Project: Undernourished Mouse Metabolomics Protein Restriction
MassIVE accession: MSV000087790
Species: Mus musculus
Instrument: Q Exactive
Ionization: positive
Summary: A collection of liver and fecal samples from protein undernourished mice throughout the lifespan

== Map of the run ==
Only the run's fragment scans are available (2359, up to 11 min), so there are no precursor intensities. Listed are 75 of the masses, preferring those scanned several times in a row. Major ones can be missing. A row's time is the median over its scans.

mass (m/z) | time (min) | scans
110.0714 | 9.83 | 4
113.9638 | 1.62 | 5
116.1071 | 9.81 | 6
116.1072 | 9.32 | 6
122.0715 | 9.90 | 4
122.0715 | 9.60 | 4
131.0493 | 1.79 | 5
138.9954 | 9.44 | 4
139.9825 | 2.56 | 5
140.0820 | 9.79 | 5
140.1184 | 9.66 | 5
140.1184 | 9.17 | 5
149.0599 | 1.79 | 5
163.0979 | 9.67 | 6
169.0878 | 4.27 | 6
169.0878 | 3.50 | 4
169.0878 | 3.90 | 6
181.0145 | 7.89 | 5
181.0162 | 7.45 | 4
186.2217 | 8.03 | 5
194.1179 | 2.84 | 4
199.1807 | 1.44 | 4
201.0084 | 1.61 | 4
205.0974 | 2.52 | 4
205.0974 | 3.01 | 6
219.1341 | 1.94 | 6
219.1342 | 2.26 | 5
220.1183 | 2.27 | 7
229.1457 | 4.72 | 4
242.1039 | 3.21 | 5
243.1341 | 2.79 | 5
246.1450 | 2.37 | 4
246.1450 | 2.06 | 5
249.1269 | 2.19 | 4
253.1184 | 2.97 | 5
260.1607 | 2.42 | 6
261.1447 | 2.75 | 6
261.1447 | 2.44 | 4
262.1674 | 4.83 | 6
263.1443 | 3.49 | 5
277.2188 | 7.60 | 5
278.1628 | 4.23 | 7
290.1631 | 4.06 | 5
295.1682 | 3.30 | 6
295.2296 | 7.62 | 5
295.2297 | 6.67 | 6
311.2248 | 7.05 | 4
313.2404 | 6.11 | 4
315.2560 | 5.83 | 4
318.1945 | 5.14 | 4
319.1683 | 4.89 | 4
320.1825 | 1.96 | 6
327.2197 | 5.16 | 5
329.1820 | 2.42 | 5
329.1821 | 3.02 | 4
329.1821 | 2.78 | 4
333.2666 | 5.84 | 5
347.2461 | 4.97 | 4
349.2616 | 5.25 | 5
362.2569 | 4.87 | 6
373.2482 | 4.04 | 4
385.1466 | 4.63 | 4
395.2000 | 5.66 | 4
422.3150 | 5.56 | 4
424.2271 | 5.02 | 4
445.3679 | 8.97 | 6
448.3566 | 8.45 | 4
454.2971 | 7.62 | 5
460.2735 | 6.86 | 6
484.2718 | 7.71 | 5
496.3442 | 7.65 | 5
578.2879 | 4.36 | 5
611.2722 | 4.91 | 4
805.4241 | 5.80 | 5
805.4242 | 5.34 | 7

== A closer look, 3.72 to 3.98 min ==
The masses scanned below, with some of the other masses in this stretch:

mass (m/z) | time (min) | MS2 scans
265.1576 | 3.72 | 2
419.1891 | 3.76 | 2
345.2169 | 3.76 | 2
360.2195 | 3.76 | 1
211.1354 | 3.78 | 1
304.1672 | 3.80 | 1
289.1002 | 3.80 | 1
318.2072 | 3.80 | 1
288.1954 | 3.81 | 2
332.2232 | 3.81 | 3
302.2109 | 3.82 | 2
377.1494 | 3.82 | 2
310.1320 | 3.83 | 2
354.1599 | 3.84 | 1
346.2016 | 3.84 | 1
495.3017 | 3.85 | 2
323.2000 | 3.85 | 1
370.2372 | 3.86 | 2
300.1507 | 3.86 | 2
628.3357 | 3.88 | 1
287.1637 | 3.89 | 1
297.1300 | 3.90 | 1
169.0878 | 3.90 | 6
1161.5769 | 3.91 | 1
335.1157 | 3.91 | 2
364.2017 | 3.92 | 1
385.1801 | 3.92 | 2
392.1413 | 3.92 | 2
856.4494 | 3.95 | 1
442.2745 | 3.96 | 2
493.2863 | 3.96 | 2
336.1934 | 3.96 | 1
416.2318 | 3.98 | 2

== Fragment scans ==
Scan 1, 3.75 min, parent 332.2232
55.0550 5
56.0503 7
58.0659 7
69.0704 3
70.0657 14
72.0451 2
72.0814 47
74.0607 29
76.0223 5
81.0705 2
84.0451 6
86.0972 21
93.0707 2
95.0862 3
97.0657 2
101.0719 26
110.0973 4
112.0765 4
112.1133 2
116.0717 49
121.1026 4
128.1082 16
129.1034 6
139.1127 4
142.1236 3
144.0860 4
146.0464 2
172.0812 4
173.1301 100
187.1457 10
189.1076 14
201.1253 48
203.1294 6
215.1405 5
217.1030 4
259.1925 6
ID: C15H30N3O5+; most likely C15H29N3O5 as [M+H]+. No structure assigned.
Assigned peaks:
- 259.1925 = C14H27O4+
- 215.1405 = C10H19N2O3+
- 201.1253 = C9H17N2O3+
- 187.1457 = C9H19N2O2+
- 173.1301 = C8H17N2O2+
- 129.1034 = C6H13N2O+
- 128.1082 = C7H14NO+
- 116.0717 = C5H10NO2+
- 112.0765 = C6H10NO+
- 110.0973 = C7H12N+
- 101.0719 = C4H9N2O+
- 86.0972 = C5H12N+
- 84.0451 = C4H6NO+
- 74.0607 = C3H8NO+
- 72.0814 = C4H10N+
- 70.0657 = C4H8N+
- 58.0659 = C3H8N+
- 56.0503 = C3H6N+
- 55.0550 = C4H7+
Ranked candidates for C15H29N3O5 [M+H]+:
- Thr-Val-Ile, CCC(C)C(NC(=O)C(NC(=O)C(N)C(C)O)C(C)C)C(=O)O 21%
- Thr-Val-Leu, CC(C)CC(NC(=O)C(NC(=O)C(N)C(C)O)C(C)C)C(=O)O 17%
- not listed 62%

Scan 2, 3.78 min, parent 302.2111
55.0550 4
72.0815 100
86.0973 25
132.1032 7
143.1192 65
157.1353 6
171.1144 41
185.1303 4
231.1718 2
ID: C14H28N3O4+; most likely C14H27N3O4 as [M+H]+. No structure assigned.
Assigned peaks:
- 185.1303 = C9H17N2O2+
- 171.1144 = C8H15N2O2+
- 157.1353 = C8H17N2O+
- 143.1192 = C7H15N2O+
- 132.1032 = C6H14NO2+
- 86.0973 = C5H12N+
- 72.0815 = C4H10N+
Ranked candidates for C14H27N3O4 [M+H]+:
- Ala-Val-Ile, CCC(C)C(NC(=O)C(NC(=O)C(C)N)C(C)C)C(=O)O 18%
- Ala-Val-Leu, CC(C)CC(NC(=O)C(NC(=O)C(C)N)C(C)C)C(=O)O 12%
- not listed 70%

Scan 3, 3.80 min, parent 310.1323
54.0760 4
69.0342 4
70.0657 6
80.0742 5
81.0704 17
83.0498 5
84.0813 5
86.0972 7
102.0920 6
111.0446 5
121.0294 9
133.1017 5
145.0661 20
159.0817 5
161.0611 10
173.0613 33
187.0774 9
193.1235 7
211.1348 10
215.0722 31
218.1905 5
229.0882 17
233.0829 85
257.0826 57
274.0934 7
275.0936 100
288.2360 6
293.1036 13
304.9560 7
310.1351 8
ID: C15H20NO6+; most likely C15H16O6 as [M+NH4]+. No structure assigned.
Assigned peaks:
- 293.1036 = C15H17O6+
- 275.0936 = C15H15O5+
- 257.0826 = C15H13O4+
- 233.0829 = C13H13O4+
- 229.0882 = C14H13O3+
- 215.0722 = C13H11O3+
- 211.1348 = C12H19O3+
- 193.1235 = C12H17O2+
- 187.0774 = C12H11O2+
- 173.0613 = C11H9O2+
- 161.0611 = C10H9O2+
- 159.0817 = C11H11O+
- 145.0661 = C10H9O+
- 133.1017 = C10H13+
- 121.0294 = C7H5O2+
- 111.0446 = C6H7O2+
- 83.0498 = C5H7O+
- 81.0704 = C6H9+
- 69.0342 = C4H5O+

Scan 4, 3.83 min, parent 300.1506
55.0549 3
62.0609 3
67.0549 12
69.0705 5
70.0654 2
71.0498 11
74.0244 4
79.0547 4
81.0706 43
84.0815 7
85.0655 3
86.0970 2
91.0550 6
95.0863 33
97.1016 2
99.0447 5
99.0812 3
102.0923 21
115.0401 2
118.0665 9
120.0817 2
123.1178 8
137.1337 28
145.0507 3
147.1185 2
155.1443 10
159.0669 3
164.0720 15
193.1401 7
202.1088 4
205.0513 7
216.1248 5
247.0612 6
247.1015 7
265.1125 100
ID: Ion formula probably C11H26NO6S+. A better scan would help confirm this.
Assigned peaks:
- 265.1125 = C11H21O5S+
- 247.1015 = C11H19O4S+
- 216.1248 = C10H18NO4+
- 164.0720 = C9H10NO2+
- 155.1443 = C10H19O+
- 137.1337 = C10H17+
- 123.1178 = C9H15+
- 99.0447 = C5H7O2+
- 95.0863 = C7H11+
- 91.0550 = C7H7+
- 81.0706 = C6H9+
- 71.0498 = C4H7O+
- 69.0705 = C5H9+
- 67.0549 = C5H7+

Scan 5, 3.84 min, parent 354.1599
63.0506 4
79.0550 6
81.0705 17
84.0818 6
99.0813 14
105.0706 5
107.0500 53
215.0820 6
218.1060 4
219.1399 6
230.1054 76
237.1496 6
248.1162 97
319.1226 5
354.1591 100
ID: Small ions: 84.0818 C5H10N+. Ranked ion formulas (unconfirmed): C17H24NO7+, score 0.13.

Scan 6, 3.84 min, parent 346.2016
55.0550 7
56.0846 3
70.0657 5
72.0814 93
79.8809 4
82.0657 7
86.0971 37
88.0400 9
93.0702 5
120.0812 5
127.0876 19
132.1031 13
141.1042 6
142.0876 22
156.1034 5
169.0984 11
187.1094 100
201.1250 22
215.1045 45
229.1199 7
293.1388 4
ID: C15H28N3O6+; most likely C15H27N3O6 as [M+H]+. No structure assigned. A better scan would help confirm this.
Assigned peaks:
- 229.1199 = C10H17N2O4+
- 215.1045 = C9H15N2O4+
- 201.1250 = C9H17N2O3+
- 187.1094 = C8H15N2O3+
- 169.0984 = C8H13N2O2+
- 156.1034 = C8H14NO2+
- 142.0876 = C7H12NO2+
- 141.1042 = C7H13N2O+
- 132.1031 = C6H14NO2+
- 127.0876 = C6H11N2O+
- 120.0812 = C8H10N+
- 93.0702 = C7H9+
- 88.0400 = C3H6NO2+
- 86.0971 = C5H12N+
- 82.0657 = C5H8N+
- 72.0814 = C4H10N+
- 70.0657 = C4H8N+
- 55.0550 = C4H7+
Ranked candidates for C15H27N3O6 [M+H]+:
- Val-Asp-Ile, CCC(C)C(NC(=O)C(CC(=O)O)NC(=O)C(N)C(C)C)C(=O)O 7%
- Asp-Val-Ile, CCC(C)C(NC(=O)C(NC(=O)C(N)CC(=O)O)C(C)C)C(=O)O 4%
- Val-Asp-Leu, CC(C)CC(NC(=O)C(CC(=O)O)NC(=O)C(N)C(C)C)C(=O)O 3%
- Val-Ile-Asp, CCC(C)C(NC(=O)C(N)C(C)C)C(=O)NC(CC(=O)O)C(=O)O 3%
- not listed 83%

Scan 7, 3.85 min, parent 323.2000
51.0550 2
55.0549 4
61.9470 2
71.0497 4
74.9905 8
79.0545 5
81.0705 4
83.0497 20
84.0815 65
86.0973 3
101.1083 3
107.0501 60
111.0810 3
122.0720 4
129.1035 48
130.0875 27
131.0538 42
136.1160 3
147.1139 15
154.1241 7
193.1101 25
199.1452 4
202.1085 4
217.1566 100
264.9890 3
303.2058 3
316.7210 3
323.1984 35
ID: C17H27N2O4+; most likely C17H26N2O4 as [M+H]+. No structure assigned. Likely class: Carboxylic acids and derivatives. A better scan would help confirm this.
Assigned peaks:
- 323.1984 = precursor
- 217.1566 = C10H21N2O3+
- 202.1085 = C9H16NO4+
- 199.1452 = C10H19N2O2+
- 154.1241 = C9H16NO+
- 147.1139 = C6H15N2O2+
- 130.0875 = C6H12NO2+
- 129.1035 = C6H13N2O+
- 107.0501 = C7H7O+
- 84.0815 = C5H10N+
- 83.0497 = C5H7O+
- 79.0545 = C6H7+
- 71.0497 = C4H7O+
Ranked candidates for C17H26N2O4 [M+H]+:
- CCCC(=O)NC(CCCCNCc1ccccc1O)C(=O)O (in silico) 16%
- not listed 84%

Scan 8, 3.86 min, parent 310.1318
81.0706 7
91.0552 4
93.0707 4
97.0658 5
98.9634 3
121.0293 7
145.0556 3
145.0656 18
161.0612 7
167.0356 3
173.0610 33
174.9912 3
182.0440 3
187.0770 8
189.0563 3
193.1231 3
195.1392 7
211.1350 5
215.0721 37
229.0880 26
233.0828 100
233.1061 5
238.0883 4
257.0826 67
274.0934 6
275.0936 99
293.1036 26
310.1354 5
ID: C15H20NO6+; most likely C15H16O6 as [M+NH4]+. No structure assigned.
Assigned peaks:
- 293.1036 = C15H17O6+
- 275.0936 = C15H15O5+
- 257.0826 = C15H13O4+
- 238.0883 = C15H12NO2+
- 233.0828 = C13H13O4+
- 229.0880 = C14H13O3+
- 215.0721 = C13H11O3+
- 211.1350 = C12H19O3+
- 195.1392 = C12H19O2+
- 187.0770 = C12H11O2+
- 173.0610 = C11H9O2+
- 161.0612 = C10H9O2+
- 145.0656 = C10H9O+
- 121.0293 = C7H5O2+
- 97.0658 = C6H9O+
- 91.0552 = C7H7+
- 81.0706 = C6H9+

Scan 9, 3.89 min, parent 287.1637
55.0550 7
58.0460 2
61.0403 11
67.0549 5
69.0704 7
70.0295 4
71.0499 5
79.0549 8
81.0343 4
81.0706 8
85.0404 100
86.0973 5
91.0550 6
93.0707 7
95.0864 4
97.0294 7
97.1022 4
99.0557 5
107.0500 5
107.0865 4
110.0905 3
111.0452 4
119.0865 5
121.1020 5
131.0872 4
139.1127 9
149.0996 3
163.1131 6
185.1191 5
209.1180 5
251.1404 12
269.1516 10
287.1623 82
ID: C13H23N2O5+; most likely C13H22N2O5 as [M+H]+. No structure assigned. A better scan would help confirm this.
Assigned peaks:
- 287.1623 = precursor
- 269.1516 = C13H21N2O4+
- 251.1404 = C13H19N2O3+
- 209.1180 = C12H17O3+
- 185.1191 = C10H17O3+
- 163.1131 = C11H15O+
- 139.1127 = C9H15O+
- 121.1020 = C9H13+
- 119.0865 = C9H11+
- 107.0865 = C8H11+
- 107.0500 = C7H7O+
- 99.0557 = C4H7N2O+
- 97.0294 = C5H5O2+
- 93.0707 = C7H9+
- 91.0550 = C7H7+
- 86.0973 = C5H12N+
- 85.0404 = C3H5N2O+
- 81.0706 = C6H9+
- 81.0343 = C5H5O+
- 79.0549 = C6H7+
- 71.0499 = C4H7O+
- 70.0295 = C3H4NO+
- 69.0704 = C5H9+
- 67.0549 = C5H7+
- 55.0550 = C4H7+
Ranked candidates for C13H22N2O5 [M+H]+:
- O=C(O)CCCCCCCC(C(=O)O)C1CNC(=O)N1 (in silico) 11%
- not listed 89%

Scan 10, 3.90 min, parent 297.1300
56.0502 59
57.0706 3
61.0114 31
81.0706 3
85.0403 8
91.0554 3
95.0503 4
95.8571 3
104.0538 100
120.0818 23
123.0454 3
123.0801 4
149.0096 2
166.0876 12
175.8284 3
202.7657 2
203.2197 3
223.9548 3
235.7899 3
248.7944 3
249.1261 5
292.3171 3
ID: Likely H-Met-Phe-OH, CSCCC(N)C(=O)NC(Cc1ccccc1)C(=O)O or a close isomer (C14H20N2O3S, [M+H]+). Likely class: Carboxylic acids and derivatives. A better scan would help confirm this.
Assigned peaks:
- 249.1261 = C13H17N2O3+
- 166.0876 = C9H12NO2+
- 120.0818 = C8H10N+
- 104.0538 = C4H10NS+
- 85.0403 = C3H5N2O+
- 61.0114 = C2H5S+
- 56.0502 = C3H6N+

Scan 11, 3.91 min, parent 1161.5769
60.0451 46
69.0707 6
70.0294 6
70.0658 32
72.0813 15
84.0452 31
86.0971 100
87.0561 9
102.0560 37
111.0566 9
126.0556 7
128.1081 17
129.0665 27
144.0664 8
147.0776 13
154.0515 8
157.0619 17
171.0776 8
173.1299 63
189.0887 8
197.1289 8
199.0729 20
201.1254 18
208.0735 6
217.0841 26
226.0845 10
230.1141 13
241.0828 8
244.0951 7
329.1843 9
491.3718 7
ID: Small ions: 111.0566 C5H7N2O+, 102.0560 C4H8NO2+, 87.0561 C3H7N2O+, 86.0971 C5H12N+, 72.0813 C4H10N+, 70.0658 C4H8N+, 70.0294 C3H4NO+, 69.0707 C5H9+, 60.0451 C2H6NO+. Commonly read as 86.0971 (leucine or isoleucine immonium), 70.0658 (proline immonium), though other structures fit.

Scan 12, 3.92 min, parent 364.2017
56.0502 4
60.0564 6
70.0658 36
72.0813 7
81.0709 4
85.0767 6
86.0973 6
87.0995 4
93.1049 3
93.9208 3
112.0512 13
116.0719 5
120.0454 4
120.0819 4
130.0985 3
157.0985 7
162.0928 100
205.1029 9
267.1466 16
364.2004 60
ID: C17H26N5O4+; most likely C17H25N5O4 as [M+H]+. No structure assigned. Likely class: Carboxylic acids and derivatives.
Assigned peaks:
- 364.2004 = precursor
- 267.1466 = C12H19N4O3+
- 162.0928 = C10H12NO+
- 157.0985 = C7H13N2O2+
- 120.0819 = C8H10N+
- 116.0719 = C5H10NO2+
- 112.0512 = C4H6N3O+
- 86.0973 = C5H12N+
- 85.0767 = C4H9N2+
- 81.0709 = C6H9+
- 72.0813 = C4H10N+
- 70.0658 = C4H8N+

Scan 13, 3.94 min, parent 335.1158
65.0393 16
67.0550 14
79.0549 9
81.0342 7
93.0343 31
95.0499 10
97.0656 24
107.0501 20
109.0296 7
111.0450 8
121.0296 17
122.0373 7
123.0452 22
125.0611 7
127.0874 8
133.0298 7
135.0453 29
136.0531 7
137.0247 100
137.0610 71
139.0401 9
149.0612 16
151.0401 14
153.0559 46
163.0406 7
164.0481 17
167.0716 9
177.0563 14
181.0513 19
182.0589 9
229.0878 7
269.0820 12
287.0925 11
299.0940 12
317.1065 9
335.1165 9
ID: C17H19O7+; most likely C17H18O7 as [M+H]+. No structure assigned.
Assigned peaks:
- 335.1165 = precursor
- 317.1065 = C17H17O6+
- 299.0940 = C17H15O5+
- 287.0925 = C16H15O5+
- 269.0820 = C16H13O4+
- 229.0878 = C14H13O3+
- 181.0513 = C9H9O4+
- 177.0563 = C10H9O3+
- 167.0716 = C9H11O3+
- 163.0406 = C9H7O3+
- 153.0559 = C8H9O3+
- 151.0401 = C8H7O3+
- 149.0612 = C9H9O2+
- 139.0401 = C7H7O3+
- 137.0610 = C8H9O2+
- 137.0247 = C7H5O3+
- 135.0453 = C8H7O2+
- 133.0298 = C8H5O2+
- 125.0611 = C7H9O2+
- 123.0452 = C7H7O2+
- 121.0296 = C7H5O2+
- 111.0450 = C6H7O2+
- 109.0296 = C6H5O2+
- 107.0501 = C7H7O+
- 97.0656 = C6H9O+
- 95.0499 = C6H7O+
- 93.0343 = C6H5O+
- 81.0342 = C5H5O+
- 79.0549 = C6H7+
- 67.0550 = C5H7+
- 65.0393 = C5H5+
Ranked candidates for C17H18O7 [M+H]+:
- COc1cc(CO)ccc1OC(CO)C(=O)c1ccc(O)c(O)c1 (in silico) 19%
- not listed 81%

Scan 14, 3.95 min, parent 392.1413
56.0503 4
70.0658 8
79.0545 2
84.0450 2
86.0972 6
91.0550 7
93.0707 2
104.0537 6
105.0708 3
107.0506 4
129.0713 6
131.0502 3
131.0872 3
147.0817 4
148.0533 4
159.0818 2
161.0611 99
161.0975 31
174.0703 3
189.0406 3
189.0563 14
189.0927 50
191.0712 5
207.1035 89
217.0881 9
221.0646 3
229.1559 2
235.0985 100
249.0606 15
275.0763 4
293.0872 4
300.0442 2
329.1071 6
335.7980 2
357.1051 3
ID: Small ions: 86.0972 C5H12N+, 70.0658 C4H8N+. Ranked ion formulas (unconfirmed): C16H26NO8S+, score 0.25.

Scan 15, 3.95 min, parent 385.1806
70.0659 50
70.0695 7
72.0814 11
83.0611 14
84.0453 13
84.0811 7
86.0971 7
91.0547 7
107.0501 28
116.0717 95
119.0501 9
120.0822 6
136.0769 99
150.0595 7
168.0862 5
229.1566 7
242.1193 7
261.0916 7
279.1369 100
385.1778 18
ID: C21H25N2O5+; most likely C21H24N2O5 as [M+H]+. No structure assigned. A better scan would help confirm this.
Assigned peaks:
- 385.1778 = precursor
- 242.1193 = C15H16NO2+
- 168.0862 = C5H14NO5+
- 136.0769 = C8H10NO+
- 120.0822 = C8H10N+
- 119.0501 = C8H7O+
- 116.0717 = C5H10NO2+
- 107.0501 = C7H7O+
- 91.0547 = C7H7+
- 86.0971 = C5H12N+
- 84.0811 = C5H10N+
- 84.0453 = C4H6NO+
- 83.0611 = C4H7N2+
- 72.0814 = C4H10N+
- 70.0659 = C4H8N+

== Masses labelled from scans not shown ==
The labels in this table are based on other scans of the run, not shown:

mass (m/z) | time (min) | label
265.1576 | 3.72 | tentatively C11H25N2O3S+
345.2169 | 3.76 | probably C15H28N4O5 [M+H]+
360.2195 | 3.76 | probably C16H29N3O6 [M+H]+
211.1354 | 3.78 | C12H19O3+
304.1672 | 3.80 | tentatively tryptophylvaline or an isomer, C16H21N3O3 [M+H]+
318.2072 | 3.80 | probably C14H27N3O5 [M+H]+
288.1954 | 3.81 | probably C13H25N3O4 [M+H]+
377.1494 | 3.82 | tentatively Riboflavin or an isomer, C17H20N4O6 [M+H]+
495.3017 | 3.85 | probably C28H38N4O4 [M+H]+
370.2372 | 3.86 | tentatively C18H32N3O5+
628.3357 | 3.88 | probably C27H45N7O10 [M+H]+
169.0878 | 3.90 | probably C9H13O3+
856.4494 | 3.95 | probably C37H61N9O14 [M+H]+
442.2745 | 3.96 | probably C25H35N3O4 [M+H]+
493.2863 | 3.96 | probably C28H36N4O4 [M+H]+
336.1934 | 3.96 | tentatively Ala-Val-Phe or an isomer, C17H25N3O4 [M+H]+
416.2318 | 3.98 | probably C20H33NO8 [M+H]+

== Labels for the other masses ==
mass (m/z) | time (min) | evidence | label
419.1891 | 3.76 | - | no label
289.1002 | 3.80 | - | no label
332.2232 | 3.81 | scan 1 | probably C15H29N3O5 [M+H]+
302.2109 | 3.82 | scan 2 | probably C14H27N3O4 [M+H]+
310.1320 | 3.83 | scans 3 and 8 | probably C15H16O6 [M+NH4]+
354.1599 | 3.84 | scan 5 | no label
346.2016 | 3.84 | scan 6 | probably C15H27N3O6 [M+H]+
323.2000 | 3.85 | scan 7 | probably C17H26N2O4 [M+H]+
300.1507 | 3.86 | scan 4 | tentatively C11H26NO6S+
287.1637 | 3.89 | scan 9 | probably C13H22N2O5 [M+H]+
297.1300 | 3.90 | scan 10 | likely H-Met-Phe-OH or an isomer, C14H20N2O3S [M+H]+
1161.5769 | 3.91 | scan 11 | no label
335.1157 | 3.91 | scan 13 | probably C17H18O7 [M+H]+
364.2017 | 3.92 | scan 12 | probably C17H25N5O4 [M+H]+
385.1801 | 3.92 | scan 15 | probably C21H24N2O5 [M+H]+
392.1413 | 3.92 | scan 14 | no label